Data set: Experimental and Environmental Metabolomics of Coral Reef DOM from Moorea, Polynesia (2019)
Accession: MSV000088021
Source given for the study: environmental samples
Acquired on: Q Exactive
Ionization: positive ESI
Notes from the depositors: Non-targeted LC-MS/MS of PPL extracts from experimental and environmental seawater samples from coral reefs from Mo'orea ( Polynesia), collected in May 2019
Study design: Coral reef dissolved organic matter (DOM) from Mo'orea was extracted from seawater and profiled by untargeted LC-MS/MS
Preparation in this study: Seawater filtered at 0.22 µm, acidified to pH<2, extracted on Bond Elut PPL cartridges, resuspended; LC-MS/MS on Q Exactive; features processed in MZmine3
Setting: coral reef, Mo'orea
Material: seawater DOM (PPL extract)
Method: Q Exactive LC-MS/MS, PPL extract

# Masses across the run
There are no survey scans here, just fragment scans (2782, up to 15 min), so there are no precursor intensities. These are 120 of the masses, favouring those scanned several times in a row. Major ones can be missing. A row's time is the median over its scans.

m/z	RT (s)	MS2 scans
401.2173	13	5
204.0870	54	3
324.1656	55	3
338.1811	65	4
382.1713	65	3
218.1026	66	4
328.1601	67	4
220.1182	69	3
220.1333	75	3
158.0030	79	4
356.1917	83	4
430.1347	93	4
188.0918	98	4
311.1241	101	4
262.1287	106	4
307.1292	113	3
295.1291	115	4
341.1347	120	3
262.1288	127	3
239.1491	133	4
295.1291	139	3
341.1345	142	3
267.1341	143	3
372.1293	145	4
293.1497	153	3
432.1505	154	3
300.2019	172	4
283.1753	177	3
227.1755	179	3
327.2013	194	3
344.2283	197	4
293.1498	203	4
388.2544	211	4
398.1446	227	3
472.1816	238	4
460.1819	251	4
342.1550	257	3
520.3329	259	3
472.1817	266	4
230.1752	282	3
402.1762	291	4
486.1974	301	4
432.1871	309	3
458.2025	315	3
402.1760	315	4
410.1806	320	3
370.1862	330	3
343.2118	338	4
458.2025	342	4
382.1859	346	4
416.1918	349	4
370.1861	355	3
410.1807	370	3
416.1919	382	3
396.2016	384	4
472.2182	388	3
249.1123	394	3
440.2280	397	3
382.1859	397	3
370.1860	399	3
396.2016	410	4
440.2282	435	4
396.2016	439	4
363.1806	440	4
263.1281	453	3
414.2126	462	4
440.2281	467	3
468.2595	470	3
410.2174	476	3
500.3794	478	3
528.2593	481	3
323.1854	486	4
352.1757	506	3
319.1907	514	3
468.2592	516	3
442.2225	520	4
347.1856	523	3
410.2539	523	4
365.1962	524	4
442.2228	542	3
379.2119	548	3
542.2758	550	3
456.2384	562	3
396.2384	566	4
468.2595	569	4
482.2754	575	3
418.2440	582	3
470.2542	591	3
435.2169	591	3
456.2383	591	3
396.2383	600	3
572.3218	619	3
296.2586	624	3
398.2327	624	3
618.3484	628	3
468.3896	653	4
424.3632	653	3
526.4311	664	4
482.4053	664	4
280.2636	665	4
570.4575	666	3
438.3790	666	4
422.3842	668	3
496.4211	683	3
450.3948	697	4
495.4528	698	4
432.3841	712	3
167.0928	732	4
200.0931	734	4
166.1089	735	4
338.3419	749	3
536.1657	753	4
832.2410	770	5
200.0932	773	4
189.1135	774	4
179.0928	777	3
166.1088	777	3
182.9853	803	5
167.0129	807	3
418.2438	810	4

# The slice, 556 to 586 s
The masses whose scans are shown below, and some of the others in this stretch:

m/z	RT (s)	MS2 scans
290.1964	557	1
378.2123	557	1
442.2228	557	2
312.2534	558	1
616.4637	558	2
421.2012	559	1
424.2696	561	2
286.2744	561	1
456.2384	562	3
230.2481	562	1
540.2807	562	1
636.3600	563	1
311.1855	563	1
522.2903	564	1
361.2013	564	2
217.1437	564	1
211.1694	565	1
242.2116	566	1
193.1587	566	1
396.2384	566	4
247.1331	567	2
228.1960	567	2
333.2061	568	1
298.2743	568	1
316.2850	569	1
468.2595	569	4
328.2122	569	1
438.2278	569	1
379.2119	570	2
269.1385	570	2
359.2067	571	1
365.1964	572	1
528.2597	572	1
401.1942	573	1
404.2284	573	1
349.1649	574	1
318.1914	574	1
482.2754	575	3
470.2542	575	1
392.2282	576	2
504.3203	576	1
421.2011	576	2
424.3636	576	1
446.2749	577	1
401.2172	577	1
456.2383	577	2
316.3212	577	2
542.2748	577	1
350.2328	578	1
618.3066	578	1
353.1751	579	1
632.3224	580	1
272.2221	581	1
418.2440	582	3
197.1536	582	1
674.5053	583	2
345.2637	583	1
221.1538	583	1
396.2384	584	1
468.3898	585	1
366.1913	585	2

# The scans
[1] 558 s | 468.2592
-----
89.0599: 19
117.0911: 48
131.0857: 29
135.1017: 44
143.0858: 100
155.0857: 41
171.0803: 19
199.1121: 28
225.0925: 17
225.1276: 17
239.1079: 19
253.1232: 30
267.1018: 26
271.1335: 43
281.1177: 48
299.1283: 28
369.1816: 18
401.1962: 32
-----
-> Ion C24H38NO8+, likely [M+NH4]+ of C24H34O8; structure open. Estimated probability 0.70.
Assigned peaks: 89.0599: C4H9O2+ | 117.0911: C6H13O2+ | 131.0857: C10H11+ | 135.1017: C6H15O3+ | 143.0858: C11H11+ | 155.0857: C12H11+ | 171.0803: C12H11O+ | 199.1121: C14H15O+ | 225.1276: C16H17O+ | 253.1232: C17H17O2+ | 401.1962: C23H29O6+

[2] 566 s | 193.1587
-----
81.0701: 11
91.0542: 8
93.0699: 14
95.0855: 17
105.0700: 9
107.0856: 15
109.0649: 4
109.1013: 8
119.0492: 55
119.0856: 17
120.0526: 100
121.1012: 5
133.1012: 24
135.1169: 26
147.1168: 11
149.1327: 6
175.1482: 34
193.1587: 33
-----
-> The ion is C13H21O+. May be an in-source fragment. Estimated probability 1.00.
Assigned peaks: 81.0701: C6H9+ (C7H12O lost) | 91.0542: C7H7+ (C6H14O lost) | 93.0699: C7H9+ (C6H12O lost) | 95.0855: C7H11+ (C6H10O lost) | 105.0700: C8H9+ (C5H12O lost) | 107.0856: C8H11+ (C5H10O lost) | 109.0649: C7H9O+ (C6H12 lost) | 109.1013: C8H13+ (C5H8O lost) | 119.0856: C9H11+ (C4H10O lost) | 121.1012: C9H13+ (C4H8O lost) | 133.1012: C10H13+ (C3H8O lost) | 135.1169: C10H15+ (C3H6O lost) | 147.1168: C11H15+ (C2H6O lost) | 149.1327: C11H17+ (C2H4O lost) | 175.1482: C13H19+ (H2O lost) | 193.1587: C13H21O+ (precursor)

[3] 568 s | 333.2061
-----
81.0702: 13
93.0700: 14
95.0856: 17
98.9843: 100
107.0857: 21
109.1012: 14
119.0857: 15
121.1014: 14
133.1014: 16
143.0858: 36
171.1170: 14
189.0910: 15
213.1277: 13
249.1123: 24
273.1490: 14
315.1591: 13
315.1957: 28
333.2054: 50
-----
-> The ion is C20H29O4+. Estimated probability 1.00.
Assigned peaks: 81.0702: C6H9+ | 93.0700: C7H9+ | 95.0856: C7H11+ | 107.0857: C8H11+ | 109.1012: C8H13+ | 119.0857: C9H11+ | 121.1014: C9H13+ | 133.1014: C10H13+ | 143.0858: C11H11+ (C9H18O4 lost) | 171.1170: C13H15+ (C7H14O4 lost) | 189.0910: C12H13O2+ (C8H16O2 lost) | 213.1277: C15H17O+ (C5H12O3 lost) | 249.1123: C14H17O4+ (C6H12 lost) | 273.1490: C17H21O3+ (C3H8O lost) | 315.1957: C20H27O3+ (H2O lost) | 333.2054: C20H29O4+ (precursor)

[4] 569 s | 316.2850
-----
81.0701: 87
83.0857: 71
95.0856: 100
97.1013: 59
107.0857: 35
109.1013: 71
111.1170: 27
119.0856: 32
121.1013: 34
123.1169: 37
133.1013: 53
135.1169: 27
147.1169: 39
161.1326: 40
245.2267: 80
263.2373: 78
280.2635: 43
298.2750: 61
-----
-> The ion is C18H38NO3+. Estimated probability 1.00.
Assigned peaks: 81.0701: C6H9+ | 83.0857: C6H11+ | 95.0856: C7H11+ | 97.1013: C7H13+ | 107.0857: C8H11+ | 109.1013: C8H13+ | 111.1170: C8H15+ | 119.0856: C9H11+ | 121.1013: C9H13+ | 123.1169: C9H15+ | 133.1013: C10H13+ | 135.1169: C10H15+ | 147.1169: C11H15+ | 161.1326: C12H17+ | 245.2267: C18H29+ | 263.2373: C18H31O+ (2 H2O + NH3 lost) | 280.2635: C18H34NO+ (2 H2O lost) | 298.2750: C18H36NO2+ (H2O lost)

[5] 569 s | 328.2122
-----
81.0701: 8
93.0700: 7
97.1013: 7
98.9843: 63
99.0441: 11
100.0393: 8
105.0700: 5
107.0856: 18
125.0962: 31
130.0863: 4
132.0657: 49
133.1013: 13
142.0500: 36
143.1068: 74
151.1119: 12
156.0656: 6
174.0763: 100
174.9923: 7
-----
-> Best ion formula, uncertain: C17H30NO5+. This scan alone may not settle the call. Estimated probability 0.77.
Assigned peaks: 81.0701: C6H9+ | 93.0700: C7H9+ | 97.1013: C7H13+ | 99.0441: C5H7O2+ | 105.0700: C8H9+ | 107.0856: C8H11+ | 125.0962: C8H13O+ | 133.1013: C10H13+ (C7H17NO5 lost) | 143.1068: C8H15O2+ (C9H15NO3 lost) | 151.1119: C10H15O+ (C7H15NO4 lost) | 156.0656: C7H10NO3+ (C10H20O2 lost) | 174.0763: C7H12NO4+ (C10H18O lost)

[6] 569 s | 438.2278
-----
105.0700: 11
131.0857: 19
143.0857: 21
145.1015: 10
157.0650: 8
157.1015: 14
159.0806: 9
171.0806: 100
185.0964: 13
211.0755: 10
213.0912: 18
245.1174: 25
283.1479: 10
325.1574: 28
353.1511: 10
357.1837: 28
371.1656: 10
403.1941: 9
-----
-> Best ion formula, uncertain: C26H32NO5+. Estimated probability 0.79.
Assigned peaks: 105.0700: C8H9+ | 131.0857: C10H11+ | 143.0857: C11H11+ | 145.1015: C11H13+ | 157.0650: C11H9O+ | 157.1015: C12H13+ | 159.0806: C11H11O+ | 171.0806: C12H11O+ | 185.0964: C13H13O+ | 211.0755: C14H11O2+ | 213.0912: C14H13O2+ | 245.1174: C15H17O3+ (C11H15NO2 lost) | 371.1656: C25H23O3+

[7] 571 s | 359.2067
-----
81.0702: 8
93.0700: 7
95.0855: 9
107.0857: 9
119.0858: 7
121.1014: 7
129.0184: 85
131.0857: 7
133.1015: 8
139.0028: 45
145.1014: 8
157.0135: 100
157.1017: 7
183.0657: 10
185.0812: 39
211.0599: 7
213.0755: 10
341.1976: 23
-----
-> Ion C18H31O7+, likely [M+H]+ of C18H30O7; structure open. Estimated probability 0.90. Likely class: Carboxylic acids and derivatives.
Assigned peaks: 81.0702: C6H9+ | 93.0700: C7H9+ | 95.0855: C7H11+ | 107.0857: C8H11+ | 119.0858: C9H11+ | 121.1014: C9H13+ | 129.0184: C5H5O4+ | 131.0857: C10H11+ | 133.1015: C10H13+ | 145.1014: C11H13+ | 157.0135: C6H5O5+ | 157.1017: C12H13+ | 183.0657: C9H11O4+ (C9H20O3 lost) | 185.0812: C9H13O4+ (C9H18O3 lost) | 213.0755: C10H13O5+ (C8H18O2 lost)

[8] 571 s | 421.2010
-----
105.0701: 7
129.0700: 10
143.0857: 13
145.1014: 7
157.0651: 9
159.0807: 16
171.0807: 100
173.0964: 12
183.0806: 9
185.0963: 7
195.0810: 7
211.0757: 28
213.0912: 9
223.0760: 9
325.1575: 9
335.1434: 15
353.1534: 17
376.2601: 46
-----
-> Ion C26H29O5+, likely [M+H]+ of C26H28O5; structure open. Estimated probability 0.84.
Assigned peaks: 105.0701: C8H9+ | 129.0700: C10H9+ | 143.0857: C11H11+ | 145.1014: C11H13+ | 157.0651: C11H9O+ | 159.0807: C11H11O+ | 171.0807: C12H11O+ | 173.0964: C12H13O+ | 183.0806: C13H11O+ | 185.0963: C13H13O+ | 195.0810: C14H11O+ | 211.0757: C14H11O2+ | 213.0912: C14H13O2+ | 223.0760: C15H11O2+ (C11H18O3 lost) | 335.1434: C25H19O+ | 353.1534: C25H21O2+

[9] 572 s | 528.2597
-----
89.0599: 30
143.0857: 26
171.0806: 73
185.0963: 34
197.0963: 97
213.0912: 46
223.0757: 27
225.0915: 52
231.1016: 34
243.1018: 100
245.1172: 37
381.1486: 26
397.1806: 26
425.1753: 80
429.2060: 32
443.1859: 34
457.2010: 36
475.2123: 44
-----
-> Best ion formula, uncertain: C29H38NO8+. Estimated probability 0.68.
Assigned peaks: 143.0857: C11H11+ | 171.0806: C12H11O+ | 185.0963: C13H13O+ | 197.0963: C14H13O+ | 213.0912: C14H13O2+ | 223.0757: C15H11O2+ | 225.0915: C15H13O2+ | 231.1016: C14H15O3+ | 243.1018: C15H15O3+ | 245.1172: C15H17O3+ | 381.1486: C26H21O3+ | 397.1806: C27H25O3+ | 425.1753: C28H25O4+ | 429.2060: C28H29O4+ | 443.1859: C28H27O5+ | 457.2010: C29H29O5+ | 475.2123: C29H31O6+ (2 H2O + NH3 lost)

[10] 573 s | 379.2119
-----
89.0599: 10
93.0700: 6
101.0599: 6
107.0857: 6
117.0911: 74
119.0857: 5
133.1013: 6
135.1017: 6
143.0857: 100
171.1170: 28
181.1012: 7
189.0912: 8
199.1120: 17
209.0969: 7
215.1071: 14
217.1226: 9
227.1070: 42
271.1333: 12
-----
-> Ion C21H31O6+, likely [M+H]+ of C21H30O6; structure open. Estimated probability 0.72.
Assigned peaks: 93.0700: C7H9+ | 101.0599: C5H9O2+ | 107.0857: C8H11+ | 117.0911: C6H13O2+ | 119.0857: C9H11+ | 133.1013: C10H13+ | 135.1017: C6H15O3+ | 143.0857: C11H11+ | 171.1170: C13H15+ | 181.1012: C14H13+ | 189.0912: C12H13O2+ (C9H18O4 lost) | 199.1120: C14H15O+ (C7H16O5 lost) | 215.1071: C14H15O2+ (C7H16O4 lost) | 217.1226: C14H17O2+ (C7H14O4 lost)

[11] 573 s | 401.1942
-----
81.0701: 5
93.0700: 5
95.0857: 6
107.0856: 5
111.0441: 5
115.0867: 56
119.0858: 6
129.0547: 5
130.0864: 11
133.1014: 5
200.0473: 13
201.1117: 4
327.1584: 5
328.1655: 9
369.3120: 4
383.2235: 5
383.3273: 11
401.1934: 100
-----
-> Elutes with scan 10, and the two masses fit one molecule, C21H30O6, as [M+H]+ there and [M+Na]+ here. The ion is then C21H30NaO6+.

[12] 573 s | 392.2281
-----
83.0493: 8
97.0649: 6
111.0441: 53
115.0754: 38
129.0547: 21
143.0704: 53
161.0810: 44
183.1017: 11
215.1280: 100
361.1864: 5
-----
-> Ion C18H34NO8+, likely [M+NH4]+ of C18H30O8; structure open. Estimated probability 1.00.
Structure candidates for C18H30O8 [M+NH4]+, most likely first: COC(=O)CCCCC(=O)OCCCCOC(=O)CCCCC(=O)OC (27%) | not listed (73%)
Assigned peaks: 83.0493: C5H7O+ | 97.0649: C6H9O+ | 111.0441: C6H7O2+ | 115.0754: C6H11O2+ | 129.0547: C6H9O3+ | 143.0704: C7H11O3+ | 161.0810: C7H13O4+ | 183.1017: C10H15O3+ | 215.1280: C11H19O4+ (C7H15NO4 lost) | 361.1864: C17H29O8+ (CH5N lost)

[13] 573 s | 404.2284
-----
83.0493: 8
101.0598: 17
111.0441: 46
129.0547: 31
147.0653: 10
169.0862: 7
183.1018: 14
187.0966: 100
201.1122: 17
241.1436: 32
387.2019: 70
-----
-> Ion C19H34NO8+, likely [M+NH4]+ of C19H30O8; structure open. Estimated probability 1.00.
Assigned peaks: 83.0493: C5H7O+ | 101.0598: C5H9O2+ | 111.0441: C6H7O2+ | 129.0547: C6H9O3+ | 147.0653: C6H11O4+ | 169.0862: C9H13O3+ | 183.1018: C10H15O3+ | 187.0966: C9H15O4+ | 201.1122: C10H17O4+ | 241.1436: C13H21O4+ (C6H13NO4 lost) | 387.2019: C19H31O8+ (NH3 lost)

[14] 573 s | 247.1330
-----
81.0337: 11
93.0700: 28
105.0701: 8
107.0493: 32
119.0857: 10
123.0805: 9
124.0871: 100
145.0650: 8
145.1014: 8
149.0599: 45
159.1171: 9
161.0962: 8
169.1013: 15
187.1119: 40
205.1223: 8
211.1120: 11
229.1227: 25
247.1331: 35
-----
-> The ion is C15H19O3+. Estimated probability 1.00.
Assigned peaks: 81.0337: C5H5O+ (C10H14O2 lost) | 93.0700: C7H9+ (C8H10O3 lost) | 105.0701: C8H9+ (C7H10O3 lost) | 107.0493: C7H7O+ (C8H12O2 lost) | 119.0857: C9H11+ (C6H8O3 lost) | 123.0805: C8H11O+ (C7H8O2 lost) | 145.0650: C10H9O+ (C5H10O2 lost) | 145.1014: C11H13+ (C4H6O3 lost) | 149.0599: C9H9O2+ (C6H10O lost) | 159.1171: C12H15+ (C3H4O3 lost) | 161.0962: C11H13O+ (C4H6O2 lost) | 169.1013: C13H13+ (C2H6O3 lost) | 187.1119: C13H15O+ (C2H4O2 lost) | 205.1223: C13H17O2+ (C2H2O lost) | 211.1120: C15H15O+ (2 H2O lost) | 229.1227: C15H17O2+ (H2O lost) | 247.1331: C15H19O3+ (precursor)

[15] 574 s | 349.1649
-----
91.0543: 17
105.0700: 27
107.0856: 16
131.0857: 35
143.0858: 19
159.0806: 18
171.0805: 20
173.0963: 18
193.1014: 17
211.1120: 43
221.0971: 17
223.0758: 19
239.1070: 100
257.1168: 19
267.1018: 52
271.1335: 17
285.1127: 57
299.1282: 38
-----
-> Ion C19H25O6+, likely [M+H]+ of C19H24O6; structure open. Estimated probability 0.91.
Structure candidates for C19H24O6 [M+H]+, most likely first: COC(=O)C1=C2CCCCC#CCCCCC2(O)C(C(=O)OC)C1=O (15%) | Wortmannine A, COCC1OC(=O)CC2C(=O)C3=C(C(O)CC4(C)C(=O)CCC34)C12C (5%) | CCc1ccc(C2C(C(=O)OC)C(=O)CC(C)(O)C2C(=O)OC)cc1 (4%) | COC(=O)C1C2C3(CCC(O)C2(C)C(=O)O3)C2CCC3CC12CC3=O (4%) | not listed (72%)
Assigned peaks: 91.0543: C7H7+ | 105.0700: C8H9+ | 107.0856: C8H11+ | 131.0857: C10H11+ | 143.0858: C11H11+ | 159.0806: C11H11O+ (C8H14O5 lost) | 171.0805: C12H11O+ (C7H14O5 lost) | 173.0963: C12H13O+ (C7H12O5 lost) | 211.1120: C15H15O+ (C4H10O5 lost) | 221.0971: C16H13O+ | 239.1070: C16H15O2+ | 257.1168: C16H17O3+ (C3H8O3 lost) | 267.1018: C17H15O3+ | 271.1335: C17H19O3+ (C2H6O3 lost) | 285.1127: C17H17O4+ | 299.1282: C18H19O4+

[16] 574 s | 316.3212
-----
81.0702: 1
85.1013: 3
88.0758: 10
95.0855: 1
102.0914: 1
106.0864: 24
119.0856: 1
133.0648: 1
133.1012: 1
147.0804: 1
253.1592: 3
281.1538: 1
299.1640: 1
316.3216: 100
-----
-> The ion is C19H42NO2+. Estimated probability 1.00.
Assigned peaks: 85.1013: C6H13+ | 316.3216: C19H42NO2+ (precursor)

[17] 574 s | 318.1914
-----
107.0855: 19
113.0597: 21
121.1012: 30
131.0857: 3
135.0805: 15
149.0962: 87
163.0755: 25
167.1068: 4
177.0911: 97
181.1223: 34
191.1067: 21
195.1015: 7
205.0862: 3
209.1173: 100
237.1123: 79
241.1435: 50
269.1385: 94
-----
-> Ion C15H28NO6+, likely [M+NH4]+ of C15H24O6; structure open. Estimated probability 1.00.
Assigned peaks: 107.0855: C8H11+ | 113.0597: C6H9O2+ | 121.1012: C9H13+ (C6H15NO6 lost) | 135.0805: C9H11O+ | 149.0962: C10H13O+ | 163.0755: C10H11O2+ | 167.1068: C10H15O2+ (C5H13NO4 lost) | 181.1223: C11H17O2+ (C4H11NO4 lost) | 191.1067: C12H15O2+ | 209.1173: C12H17O3+ | 237.1123: C13H17O4+ | 241.1435: C13H21O4+ (C2H7NO2 lost) | 269.1385: C14H21O5+

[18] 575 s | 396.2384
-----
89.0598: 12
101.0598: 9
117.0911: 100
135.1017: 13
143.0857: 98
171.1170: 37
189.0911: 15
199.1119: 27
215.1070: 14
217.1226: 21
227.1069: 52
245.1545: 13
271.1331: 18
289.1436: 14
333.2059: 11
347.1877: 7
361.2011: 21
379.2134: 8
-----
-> Elutes with scan 10, and the two masses fit one molecule, C21H30O6, as [M+H]+ there and [M+NH4]+ here. So this ion is probably C21H34NO6+.
Assigned peaks: 101.0598: C5H9O2+ | 117.0911: C6H13O2+ | 135.1017: C6H15O3+ | 143.0857: C11H11+ | 171.1170: C13H15+ | 189.0911: C12H13O2+ | 199.1119: C14H15O+ | 215.1070: C14H15O2+ | 217.1226: C14H17O2+ (C7H17NO4 lost) | 245.1545: C16H21O2+ (C5H13NO4 lost) | 333.2059: C20H29O4+ (CH5NO2 lost) | 361.2011: C21H29O5+ (H2O + NH3 lost)

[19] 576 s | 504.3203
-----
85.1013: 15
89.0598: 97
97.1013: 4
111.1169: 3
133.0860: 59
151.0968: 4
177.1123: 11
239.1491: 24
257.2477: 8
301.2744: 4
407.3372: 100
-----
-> [M+NH4]+ of C22H46O9S; probably C12-alkyl-5-ethoxy-sulfate, CCCCCCCCCCCCOCCOCCOCCOCCOCCOS(=O)(=O)O or a near isomer. Estimated probability 0.74. Likely class: Organic sulfuric acids and derivatives.
Assigned peaks: 85.1013: C6H13+ | 89.0598: C4H9O2+ | 133.0860: C6H13O3+ | 151.0968: C6H15O4+ | 177.1123: C8H17O4+ | 239.1491: C10H23O6+ | 257.2477: C16H33O2+ | 407.3372: C22H47O6+ (H3NO3S lost)

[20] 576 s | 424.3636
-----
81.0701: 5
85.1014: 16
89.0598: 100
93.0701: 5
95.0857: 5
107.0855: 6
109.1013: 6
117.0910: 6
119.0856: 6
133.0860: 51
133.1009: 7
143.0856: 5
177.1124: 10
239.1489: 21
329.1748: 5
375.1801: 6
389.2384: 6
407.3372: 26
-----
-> [M+NH4]+ of C22H46O6; probably Laureth-5, CCCCCCCCCCCCOCCOCCOCCOCCOCCO or a near isomer. Estimated probability 0.77. Likely class: Organooxygen compounds.
Assigned peaks: 81.0701: C6H9+ | 85.1014: C6H13+ | 93.0701: C7H9+ | 95.0857: C7H11+ | 107.0855: C8H11+ | 109.1013: C8H13+ | 117.0910: C6H13O2+ | 119.0856: C9H11+ | 133.1009: C10H13+ | 143.0856: C11H11+ | 239.1489: C10H23O6+ (C12H27N lost) | 407.3372: C22H47O6+ (NH3 lost)

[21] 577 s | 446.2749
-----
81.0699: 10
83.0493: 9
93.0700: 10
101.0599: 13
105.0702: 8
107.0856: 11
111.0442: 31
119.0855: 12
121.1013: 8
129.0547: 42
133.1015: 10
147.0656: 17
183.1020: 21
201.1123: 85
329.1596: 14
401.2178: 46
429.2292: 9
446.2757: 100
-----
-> The ion is C22H40NO8+. May be an in-source fragment. Estimated probability 0.91.
Assigned peaks: 81.0699: C6H9+ | 83.0493: C5H7O+ | 93.0700: C7H9+ | 101.0599: C5H9O2+ | 105.0702: C8H9+ | 107.0856: C8H11+ | 111.0442: C6H7O2+ | 119.0855: C9H11+ | 121.1013: C9H13+ | 129.0547: C6H9O3+ | 133.1015: C10H13+ | 147.0656: C6H11O4+ | 183.1020: C10H15O3+ | 201.1123: C10H17O4+ | 329.1596: C16H25O7+ (C6H15NO lost) | 401.2178: C20H33O8+ (C2H7N lost) | 446.2757: C22H40NO8+ (precursor)

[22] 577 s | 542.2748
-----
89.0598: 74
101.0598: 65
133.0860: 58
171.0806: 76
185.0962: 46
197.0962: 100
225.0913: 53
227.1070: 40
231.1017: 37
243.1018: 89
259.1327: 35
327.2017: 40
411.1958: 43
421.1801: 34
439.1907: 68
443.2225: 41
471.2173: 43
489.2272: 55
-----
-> Best ion formula, uncertain: C30H40NO8+. Estimated probability 0.56.
Assigned peaks: 101.0598: C5H9O2+ | 171.0806: C12H11O+ | 185.0962: C13H13O+ | 197.0962: C14H13O+ | 225.0913: C15H13O2+ | 227.1070: C15H15O2+ | 231.1017: C14H15O3+ | 243.1018: C15H15O3+ | 259.1327: C16H19O3+ | 327.2017: C14H31O8+ | 411.1958: C28H27O3+ | 439.1907: C29H27O4+ | 443.2225: C29H31O4+ | 471.2173: C30H31O5+ | 489.2272: C30H33O6+ (2 H2O + NH3 lost)

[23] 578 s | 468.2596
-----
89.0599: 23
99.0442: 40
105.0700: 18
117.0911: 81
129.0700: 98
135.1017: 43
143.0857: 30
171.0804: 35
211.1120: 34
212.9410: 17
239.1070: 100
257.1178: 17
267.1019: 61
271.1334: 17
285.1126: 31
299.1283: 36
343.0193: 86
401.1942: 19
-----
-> Ion C24H38NO8+, likely [M+NH4]+ of C24H34O8; structure open. Estimated probability 0.82.
Assigned peaks: 89.0599: C4H9O2+ | 99.0442: C5H7O2+ | 105.0700: C8H9+ | 117.0911: C6H13O2+ | 129.0700: C10H9+ | 135.1017: C6H15O3+ | 143.0857: C11H11+ | 171.0804: C12H11O+ | 211.1120: C15H15O+ | 239.1070: C16H15O2+ | 257.1178: C16H17O3+

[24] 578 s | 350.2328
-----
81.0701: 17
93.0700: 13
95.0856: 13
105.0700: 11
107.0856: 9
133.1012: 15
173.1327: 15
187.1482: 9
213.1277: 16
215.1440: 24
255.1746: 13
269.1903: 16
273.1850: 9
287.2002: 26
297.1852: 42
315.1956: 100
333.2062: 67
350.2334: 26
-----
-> Ion C20H32NO4+, likely [M+NH4]+ of C20H28O4; structure open. Estimated probability 0.98.
Assigned peaks: 81.0701: C6H9+ | 93.0700: C7H9+ | 95.0856: C7H11+ | 105.0700: C8H9+ | 107.0856: C8H11+ | 133.1012: C10H13+ | 173.1327: C13H17+ (C7H15NO4 lost) | 187.1482: C14H19+ (C6H13NO4 lost) | 215.1440: C15H19O+ (C5H13NO3 lost) | 255.1746: C18H23O+ | 269.1903: C19H25O+ | 273.1850: C18H25O2+ (C2H7NO2 lost) | 287.2002: C19H27O2+ (CH5NO2 lost) | 297.1852: C20H25O2+ (2 H2O + NH3 lost) | 315.1956: C20H27O3+ (H2O + NH3 lost) | 333.2062: C20H29O4+ (NH3 lost) | 350.2334: C20H32NO4+ (precursor)

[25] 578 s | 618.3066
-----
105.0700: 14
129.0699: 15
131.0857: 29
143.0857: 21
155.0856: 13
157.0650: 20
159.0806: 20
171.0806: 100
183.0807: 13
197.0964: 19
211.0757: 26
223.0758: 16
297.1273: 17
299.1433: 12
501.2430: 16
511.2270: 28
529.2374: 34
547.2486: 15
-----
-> Ion C36H44NO8+, likely [M+NH4]+ of C36H40O8; structure open. Estimated probability 0.80.
Assigned peaks: 105.0700: C8H9+ | 129.0699: C10H9+ | 131.0857: C10H11+ | 143.0857: C11H11+ | 155.0856: C12H11+ | 157.0650: C11H9O+ | 159.0806: C11H11O+ | 171.0806: C12H11O+ | 183.0807: C13H11O+ | 197.0964: C14H13O+ | 211.0757: C14H11O2+ | 223.0758: C15H11O2+ | 297.1273: C22H17O+ | 299.1433: C22H19O+ | 501.2430: C35H33O3+ | 529.2374: C36H33O4+ | 547.2486: C36H35O5+

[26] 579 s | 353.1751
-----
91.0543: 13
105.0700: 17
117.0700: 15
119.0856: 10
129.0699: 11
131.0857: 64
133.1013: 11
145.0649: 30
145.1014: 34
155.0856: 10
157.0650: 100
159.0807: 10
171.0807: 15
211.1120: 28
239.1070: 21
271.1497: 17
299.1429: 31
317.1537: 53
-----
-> Ion C22H25O4+, likely [M+H]+ of C22H24O4; structure open. Estimated probability 0.94.
Assigned peaks: 91.0543: C7H7+ | 105.0700: C8H9+ | 117.0700: C9H9+ | 119.0856: C9H11+ | 129.0699: C10H9+ | 131.0857: C10H11+ | 133.1013: C10H13+ | 145.0649: C10H9O+ | 145.1014: C11H13+ | 155.0856: C12H11+ (C10H14O4 lost) | 157.0650: C11H9O+ (C11H16O3 lost) | 159.0807: C11H11O+ (C11H14O3 lost) | 171.0807: C12H11O+ (C10H14O3 lost) | 211.1120: C15H15O+ (C7H10O3 lost) | 239.1070: C16H15O2+ (C6H10O2 lost) | 299.1429: C22H19O+ (3 H2O lost) | 317.1537: C22H21O2+ (2 H2O lost)

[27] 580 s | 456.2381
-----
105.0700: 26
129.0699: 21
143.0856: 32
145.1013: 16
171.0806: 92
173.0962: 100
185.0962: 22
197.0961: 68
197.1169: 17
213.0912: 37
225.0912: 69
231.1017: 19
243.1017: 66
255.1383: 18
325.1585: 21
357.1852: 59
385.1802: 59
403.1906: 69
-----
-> Ion C26H34NO6+, likely [M+NH4]+ of C26H30O6; structure open. Estimated probability 0.97.
Assigned peaks: 105.0700: C8H9+ | 129.0699: C10H9+ | 143.0856: C11H11+ | 145.1013: C11H13+ | 171.0806: C12H11O+ | 173.0962: C12H13O+ | 185.0962: C13H13O+ | 197.0961: C14H13O+ | 197.1169: C11H17O3+ | 213.0912: C14H13O2+ | 225.0912: C15H13O2+ | 231.1017: C14H15O3+ | 243.1017: C15H15O3+ | 255.1383: C17H19O2+ | 325.1585: C24H21O+ | 357.1852: C25H25O2+ | 385.1802: C26H25O3+ | 403.1906: C26H27O4+ (2 H2O + NH3 lost)

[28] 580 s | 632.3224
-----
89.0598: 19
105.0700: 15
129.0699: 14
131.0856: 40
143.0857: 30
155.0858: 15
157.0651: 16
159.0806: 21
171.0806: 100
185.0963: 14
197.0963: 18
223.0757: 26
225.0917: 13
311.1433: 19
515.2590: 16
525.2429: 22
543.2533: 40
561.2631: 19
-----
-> Ion C37H46NO8+, likely [M+NH4]+ of C37H42O8; structure open. Estimated probability 0.90.
Assigned peaks: 105.0700: C8H9+ | 129.0699: C10H9+ | 131.0856: C10H11+ | 143.0857: C11H11+ | 155.0858: C12H11+ | 157.0651: C11H9O+ | 159.0806: C11H11O+ | 171.0806: C12H11O+ | 185.0963: C13H13O+ | 197.0963: C14H13O+ | 223.0757: C15H11O2+ | 225.0917: C15H13O2+ | 311.1433: C23H19O+ | 515.2590: C36H35O3+ | 543.2533: C37H35O4+ | 561.2631: C37H37O5+

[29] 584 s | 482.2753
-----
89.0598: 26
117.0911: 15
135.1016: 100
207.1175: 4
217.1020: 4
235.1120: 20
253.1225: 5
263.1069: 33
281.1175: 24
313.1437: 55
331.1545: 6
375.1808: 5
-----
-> Ion C25H40NO8+, likely [M+NH4]+ of C25H36O8; structure open. Estimated probability 0.94.
Assigned peaks: 89.0598: C4H9O2+ | 117.0911: C6H13O2+ | 135.1016: C6H15O3+ | 217.1020: C17H13+ | 235.1120: C17H15O+ | 253.1225: C17H17O2+ | 263.1069: C18H15O2+

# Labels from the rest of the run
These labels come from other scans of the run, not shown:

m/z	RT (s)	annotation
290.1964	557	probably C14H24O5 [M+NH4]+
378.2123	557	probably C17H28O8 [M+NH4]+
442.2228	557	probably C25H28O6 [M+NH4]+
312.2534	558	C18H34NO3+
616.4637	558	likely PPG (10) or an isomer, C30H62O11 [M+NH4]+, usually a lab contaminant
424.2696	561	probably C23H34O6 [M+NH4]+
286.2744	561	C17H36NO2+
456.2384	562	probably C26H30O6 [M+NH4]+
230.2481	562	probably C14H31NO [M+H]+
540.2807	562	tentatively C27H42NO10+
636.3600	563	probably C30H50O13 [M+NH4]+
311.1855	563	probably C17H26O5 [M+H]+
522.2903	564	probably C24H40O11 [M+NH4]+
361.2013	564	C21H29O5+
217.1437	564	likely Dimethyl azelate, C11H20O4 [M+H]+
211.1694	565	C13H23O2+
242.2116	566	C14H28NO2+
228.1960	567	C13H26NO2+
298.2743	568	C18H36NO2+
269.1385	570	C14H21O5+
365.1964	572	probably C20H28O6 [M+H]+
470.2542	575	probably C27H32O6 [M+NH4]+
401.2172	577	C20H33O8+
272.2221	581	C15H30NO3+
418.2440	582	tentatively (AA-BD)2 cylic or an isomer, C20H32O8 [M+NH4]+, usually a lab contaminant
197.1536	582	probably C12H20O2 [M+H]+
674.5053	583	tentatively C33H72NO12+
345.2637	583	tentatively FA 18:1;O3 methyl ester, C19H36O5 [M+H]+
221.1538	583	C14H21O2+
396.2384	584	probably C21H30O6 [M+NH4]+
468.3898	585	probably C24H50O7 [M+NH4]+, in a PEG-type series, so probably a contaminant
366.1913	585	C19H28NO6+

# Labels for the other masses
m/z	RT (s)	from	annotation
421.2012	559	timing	probably [M+H-H2O]+ of the molecule that gives 456.2384 (C26H30O6)
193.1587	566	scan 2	C13H21O+
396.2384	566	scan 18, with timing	probably [M+NH4]+ of the molecule that gives 379.2119 (C21H30O6)
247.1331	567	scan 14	C15H19O3+
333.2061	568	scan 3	C20H29O4+
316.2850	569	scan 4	C18H38NO3+
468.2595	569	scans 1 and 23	probably C24H34O8 [M+NH4]+
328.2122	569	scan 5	tentatively C17H30NO5+
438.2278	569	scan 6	tentatively C26H32NO5+
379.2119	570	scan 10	probably C21H30O6 [M+H]+
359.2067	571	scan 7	probably C18H30O7 [M+H]+
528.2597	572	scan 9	tentatively C29H38NO8+
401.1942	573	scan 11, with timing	probably [M+Na]+ of the molecule that gives 379.2119 (C21H30O6)
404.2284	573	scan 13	probably C19H30O8 [M+NH4]+
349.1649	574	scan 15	probably C19H24O6 [M+H]+
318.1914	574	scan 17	probably C15H24O6 [M+NH4]+
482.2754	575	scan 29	probably C25H36O8 [M+NH4]+
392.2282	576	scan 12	probably C18H30O8 [M+NH4]+
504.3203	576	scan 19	likely C12-alkyl-5-ethoxy-sulfate or an isomer, C22H46O9S [M+NH4]+, usually a lab contaminant
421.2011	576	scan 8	probably C26H28O5 [M+H]+
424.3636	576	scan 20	likely Laureth-5 or an isomer, C22H46O6 [M+NH4]+, usually a lab contaminant
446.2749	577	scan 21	C22H40NO8+
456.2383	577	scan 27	probably C26H30O6 [M+NH4]+
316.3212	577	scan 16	C19H42NO2+
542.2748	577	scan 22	tentatively C30H40NO8+
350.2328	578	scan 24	probably C20H28O4 [M+NH4]+
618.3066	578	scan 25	probably C36H40O8 [M+NH4]+
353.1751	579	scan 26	probably C22H24O4 [M+H]+
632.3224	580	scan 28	probably C37H42O8 [M+NH4]+

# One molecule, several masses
- At 562 s, 2 masses probably come from one molecule, C26H30O6: 456.2384 [M+NH4]+ and 421.2012 [M+H-H2O]+.
- At 570 s, 3 masses probably come from one molecule, C21H30O6: 379.2119 [M+H]+, 401.1942 [M+Na]+ and 396.2384 [M+NH4]+.